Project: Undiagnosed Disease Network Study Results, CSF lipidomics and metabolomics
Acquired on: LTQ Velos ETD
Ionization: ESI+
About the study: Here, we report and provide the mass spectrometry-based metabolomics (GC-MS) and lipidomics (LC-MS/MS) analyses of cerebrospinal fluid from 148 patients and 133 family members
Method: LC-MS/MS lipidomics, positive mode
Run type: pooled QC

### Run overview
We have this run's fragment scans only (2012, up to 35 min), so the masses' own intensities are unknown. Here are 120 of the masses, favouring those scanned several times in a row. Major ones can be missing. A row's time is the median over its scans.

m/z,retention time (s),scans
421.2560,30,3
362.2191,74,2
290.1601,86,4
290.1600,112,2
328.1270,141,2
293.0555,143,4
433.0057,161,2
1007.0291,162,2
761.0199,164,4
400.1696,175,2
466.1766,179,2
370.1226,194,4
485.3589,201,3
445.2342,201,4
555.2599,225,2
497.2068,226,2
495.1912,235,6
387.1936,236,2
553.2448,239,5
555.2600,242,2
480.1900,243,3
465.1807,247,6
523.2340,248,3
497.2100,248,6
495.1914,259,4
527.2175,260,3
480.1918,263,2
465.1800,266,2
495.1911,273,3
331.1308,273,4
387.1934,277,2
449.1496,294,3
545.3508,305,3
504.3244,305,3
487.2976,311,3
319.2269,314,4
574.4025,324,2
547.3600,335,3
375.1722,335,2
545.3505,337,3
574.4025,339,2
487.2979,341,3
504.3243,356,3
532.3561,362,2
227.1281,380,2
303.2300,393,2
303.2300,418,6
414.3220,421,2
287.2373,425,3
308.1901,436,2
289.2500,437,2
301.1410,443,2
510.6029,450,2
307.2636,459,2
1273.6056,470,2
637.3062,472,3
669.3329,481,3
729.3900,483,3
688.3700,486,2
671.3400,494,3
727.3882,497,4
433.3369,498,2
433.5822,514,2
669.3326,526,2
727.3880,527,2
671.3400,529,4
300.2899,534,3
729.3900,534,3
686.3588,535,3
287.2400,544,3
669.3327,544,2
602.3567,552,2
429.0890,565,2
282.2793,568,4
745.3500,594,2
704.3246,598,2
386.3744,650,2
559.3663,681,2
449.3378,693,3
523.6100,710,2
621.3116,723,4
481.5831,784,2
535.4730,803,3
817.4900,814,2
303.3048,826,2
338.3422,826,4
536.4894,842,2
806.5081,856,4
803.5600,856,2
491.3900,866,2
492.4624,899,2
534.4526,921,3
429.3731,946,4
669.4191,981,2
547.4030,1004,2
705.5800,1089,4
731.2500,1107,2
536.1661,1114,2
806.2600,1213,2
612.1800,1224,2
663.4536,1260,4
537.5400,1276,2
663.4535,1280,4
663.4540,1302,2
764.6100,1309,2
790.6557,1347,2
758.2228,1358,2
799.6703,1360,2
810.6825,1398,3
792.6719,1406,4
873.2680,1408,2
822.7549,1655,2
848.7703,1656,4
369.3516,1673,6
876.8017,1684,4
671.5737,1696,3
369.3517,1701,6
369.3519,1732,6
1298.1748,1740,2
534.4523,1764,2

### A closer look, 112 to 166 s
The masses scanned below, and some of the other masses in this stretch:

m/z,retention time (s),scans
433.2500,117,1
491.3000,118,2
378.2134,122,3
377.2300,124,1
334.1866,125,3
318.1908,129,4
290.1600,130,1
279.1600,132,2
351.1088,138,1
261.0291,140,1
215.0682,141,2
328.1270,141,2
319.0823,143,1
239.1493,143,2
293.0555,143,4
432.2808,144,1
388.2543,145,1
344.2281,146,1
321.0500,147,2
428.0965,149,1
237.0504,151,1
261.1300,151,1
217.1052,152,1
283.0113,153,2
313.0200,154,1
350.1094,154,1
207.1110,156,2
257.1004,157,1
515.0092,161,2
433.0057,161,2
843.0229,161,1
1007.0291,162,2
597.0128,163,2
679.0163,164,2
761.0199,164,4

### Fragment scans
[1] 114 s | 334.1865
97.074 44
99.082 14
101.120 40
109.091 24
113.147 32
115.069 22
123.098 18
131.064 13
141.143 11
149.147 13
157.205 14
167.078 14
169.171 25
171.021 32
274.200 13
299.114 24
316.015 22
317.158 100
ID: Tentative composition C15H28NO7+. This scan alone may not settle the call.

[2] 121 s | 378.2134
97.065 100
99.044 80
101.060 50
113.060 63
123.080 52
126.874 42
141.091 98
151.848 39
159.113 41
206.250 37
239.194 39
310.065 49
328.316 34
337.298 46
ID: Tentative composition C17H32NO8+. This scan alone may not settle the call. (p = 0.72)

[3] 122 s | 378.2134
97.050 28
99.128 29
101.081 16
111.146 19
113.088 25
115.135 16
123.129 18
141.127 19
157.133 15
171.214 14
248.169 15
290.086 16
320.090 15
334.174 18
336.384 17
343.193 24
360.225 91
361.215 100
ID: Tentative composition C17H32NO8+. This scan alone may not settle the call. Much of the strong signal is not assigned to this ion.

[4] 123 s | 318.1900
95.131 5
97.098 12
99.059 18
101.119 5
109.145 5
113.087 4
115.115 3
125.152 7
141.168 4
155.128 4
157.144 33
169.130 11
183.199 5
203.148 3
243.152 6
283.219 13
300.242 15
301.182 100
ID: The ion is C15H28NO6+. This scan alone may not settle the call. Much of the strong signal is not assigned to this ion.

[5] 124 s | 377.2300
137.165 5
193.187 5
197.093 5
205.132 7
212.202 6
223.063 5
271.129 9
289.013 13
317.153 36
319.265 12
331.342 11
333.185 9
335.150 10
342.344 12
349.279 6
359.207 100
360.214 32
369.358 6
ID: Tentative composition C20H34NaO5+. This scan alone may not settle the call. Much of the strong signal is not assigned to this ion.

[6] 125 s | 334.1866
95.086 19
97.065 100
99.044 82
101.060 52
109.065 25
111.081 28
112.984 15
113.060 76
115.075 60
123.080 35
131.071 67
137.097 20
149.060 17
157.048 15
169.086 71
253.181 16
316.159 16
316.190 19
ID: Ion C15H28NO7+, likely [M+NH4]+ of C15H24O7; structure open. This scan alone may not settle the call. (p = 0.75)

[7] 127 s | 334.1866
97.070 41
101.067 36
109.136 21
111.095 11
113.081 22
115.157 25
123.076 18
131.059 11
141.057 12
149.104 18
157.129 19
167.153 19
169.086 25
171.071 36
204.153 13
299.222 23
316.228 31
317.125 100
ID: The ion is C15H28NO7+. This scan alone may not settle the call. Much of the strong signal is not assigned to this ion.

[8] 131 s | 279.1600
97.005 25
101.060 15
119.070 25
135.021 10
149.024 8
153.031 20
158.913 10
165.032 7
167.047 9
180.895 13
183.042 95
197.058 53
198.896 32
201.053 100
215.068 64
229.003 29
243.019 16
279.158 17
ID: Tentative composition C16H23O4+. This scan alone may not settle the call. Much of the strong signal is not assigned to this ion.

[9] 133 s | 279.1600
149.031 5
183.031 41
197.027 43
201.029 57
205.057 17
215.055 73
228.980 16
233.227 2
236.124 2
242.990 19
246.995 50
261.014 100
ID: The ion is C16H23O4+. This scan alone may not settle the call. Much of the strong signal is not assigned to this ion.

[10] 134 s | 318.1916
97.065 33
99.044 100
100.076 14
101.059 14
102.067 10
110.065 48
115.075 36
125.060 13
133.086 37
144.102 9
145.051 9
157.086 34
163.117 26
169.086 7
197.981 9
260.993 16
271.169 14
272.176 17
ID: Ion C15H28NO6+, likely [M+NH4]+ of C15H24O6; structure open. This scan alone may not settle the call. (p = 0.86)

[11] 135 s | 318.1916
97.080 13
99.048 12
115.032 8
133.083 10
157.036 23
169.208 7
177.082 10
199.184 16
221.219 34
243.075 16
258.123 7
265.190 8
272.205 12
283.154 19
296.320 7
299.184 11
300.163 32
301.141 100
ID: The ion is C15H28NO6+. This scan alone may not settle the call. Much of the strong signal is not assigned to this ion.

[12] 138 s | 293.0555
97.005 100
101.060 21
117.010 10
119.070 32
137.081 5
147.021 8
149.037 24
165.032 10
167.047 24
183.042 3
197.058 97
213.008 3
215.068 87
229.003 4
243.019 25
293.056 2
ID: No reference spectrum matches. Candidate ion formulas, none certain: C7H19O8P2+, score 0.52. The first would be C7H18O8P2 as [M+H]+. Low-mass fragments fit 119.070 C5H11O3+, 101.060 C5H9O2+.

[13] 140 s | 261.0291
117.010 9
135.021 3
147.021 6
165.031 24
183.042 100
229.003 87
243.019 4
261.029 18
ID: Likely metal adduct ion. (p = 0.72)

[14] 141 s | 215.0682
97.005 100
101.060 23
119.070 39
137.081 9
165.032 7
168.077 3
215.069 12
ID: Tentative composition C6H16O6P+. (p = 0.68) Likely class: Organic phosphonic acids and derivatives.

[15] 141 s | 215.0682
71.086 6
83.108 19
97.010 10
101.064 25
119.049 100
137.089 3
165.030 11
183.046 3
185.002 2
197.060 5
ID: Tentative composition C11H12NaO3+. This scan alone may not settle the call. (p = 0.73)

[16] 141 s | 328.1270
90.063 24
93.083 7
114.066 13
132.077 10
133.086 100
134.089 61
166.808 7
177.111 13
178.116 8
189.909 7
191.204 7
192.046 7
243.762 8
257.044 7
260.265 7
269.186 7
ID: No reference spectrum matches. No confident formula. Low-mass fragments fit 133.086 C6H13O3+, 114.066 C4H8N3O+.

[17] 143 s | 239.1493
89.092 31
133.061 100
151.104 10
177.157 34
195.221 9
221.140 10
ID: The ion is C10H23O6+. This scan alone may not settle the call. Much of the strong signal is not assigned to this ion.

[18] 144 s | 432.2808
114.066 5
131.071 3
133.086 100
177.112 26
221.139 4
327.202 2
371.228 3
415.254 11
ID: Fragments: 415.254 C18H39O10+, 177.112 C8H17O4+, 133.086 C6H13O3+. C18H38O10, seen as [M+NH4]+; assigned to Nonaethylene glycol, OCCOCCOCCOCCOCCOCCOCCOCCOCCO. (p = 0.92). Likely class: Organooxygen compounds.
Structure candidates for C18H38O10 [M+NH4]+, most likely first: Nonaethylene glycol, OCCOCCOCCOCCOCCOCCOCCOCCOCCO: 0.92 | none of these: 0.08

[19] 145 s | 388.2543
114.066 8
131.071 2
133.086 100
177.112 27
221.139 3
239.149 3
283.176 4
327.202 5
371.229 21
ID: Fragments: 177.112 C8H17O4+, 133.086 C6H13O3+. C16H34O9, seen as [M+NH4]+; assigned to Octaethylene glycol, OCCOCCOCCOCCOCCOCCOCCOCCO. (p = 0.92). Likely class: Organooxygen compounds.
Structure candidates for C16H34O9 [M+NH4]+, most likely first: Octaethylene glycol, OCCOCCOCCOCCOCCOCCOCCOCCO: 0.92 | none of these: 0.08

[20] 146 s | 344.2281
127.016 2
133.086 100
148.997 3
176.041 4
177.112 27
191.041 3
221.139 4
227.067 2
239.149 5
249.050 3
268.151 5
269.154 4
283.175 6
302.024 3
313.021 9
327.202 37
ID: C14H30O8, seen as [M+NH4]+; assigned to heptaethylene glycol, OCCOCCOCCOCCOCCOCCOCCO. (p = 0.97). Likely class: Organooxygen compounds.
Structure candidates for C14H30O8 [M+NH4]+, most likely first: heptaethylene glycol, OCCOCCOCCOCCOCCOCCOCCO: 0.97 | none of these: 0.03

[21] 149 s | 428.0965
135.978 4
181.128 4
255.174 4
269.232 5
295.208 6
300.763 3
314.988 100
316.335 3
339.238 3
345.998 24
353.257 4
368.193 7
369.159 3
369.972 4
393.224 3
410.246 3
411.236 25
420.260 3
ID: Tentative composition C21H23BrN3O2+. This scan alone may not settle the call.

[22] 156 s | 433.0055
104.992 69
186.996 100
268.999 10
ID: Probably not a sample metabolite as such: salt cluster ion, C10H15O10Na6+. (p = 0.87)

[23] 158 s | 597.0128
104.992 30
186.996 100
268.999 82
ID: Probably not a sample metabolite as such: salt cluster ion, C14H21O14Na8+. (p = 0.94)

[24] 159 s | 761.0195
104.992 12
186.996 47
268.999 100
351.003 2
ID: Probably not a sample metabolite as such: salt cluster ion, C18H27O18Na10+. (p = 0.85)

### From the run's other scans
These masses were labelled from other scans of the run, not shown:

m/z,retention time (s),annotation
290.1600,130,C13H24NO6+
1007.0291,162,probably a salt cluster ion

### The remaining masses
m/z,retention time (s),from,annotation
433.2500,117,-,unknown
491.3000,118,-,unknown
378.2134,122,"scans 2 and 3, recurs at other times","tentatively C17H32NO8+ (perhaps background, or a peak's tail)"
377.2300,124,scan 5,tentatively C20H34NaO5+ (the spectrum may be mixed)
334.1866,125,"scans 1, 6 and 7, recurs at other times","probably C15H24O7 [M+NH4]+ (perhaps background, or a peak's tail)"
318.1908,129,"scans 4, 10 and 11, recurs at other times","probably C15H24O6 [M+NH4]+ (perhaps background, or a peak's tail)"
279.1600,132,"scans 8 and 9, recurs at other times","tentatively C16H23O4+ (the spectrum may be mixed) (perhaps background, or a peak's tail)"
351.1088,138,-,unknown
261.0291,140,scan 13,probably a metal adduct ion
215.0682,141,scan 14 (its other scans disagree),tentatively C6H16O6P+
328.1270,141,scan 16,unknown
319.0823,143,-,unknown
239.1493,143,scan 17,probably C10H23O6+ (the spectrum may be mixed)
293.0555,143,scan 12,unknown
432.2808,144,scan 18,"Nonaethylene glycol, C18H38O10 [M+NH4]+, usually a lab contaminant"
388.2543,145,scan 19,"Octaethylene glycol, C16H34O9 [M+NH4]+, usually a lab contaminant"
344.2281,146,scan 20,"heptaethylene glycol, C14H30O8 [M+NH4]+, usually a lab contaminant"
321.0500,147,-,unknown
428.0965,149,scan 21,tentatively C21H23BrN3O2+
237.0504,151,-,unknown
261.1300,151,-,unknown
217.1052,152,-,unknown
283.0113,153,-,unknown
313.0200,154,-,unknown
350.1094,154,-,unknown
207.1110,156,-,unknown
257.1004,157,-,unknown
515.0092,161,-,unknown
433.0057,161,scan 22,probably a salt cluster ion
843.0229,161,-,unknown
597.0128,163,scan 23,probably a salt cluster ion
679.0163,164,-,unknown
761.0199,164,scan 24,probably a salt cluster ion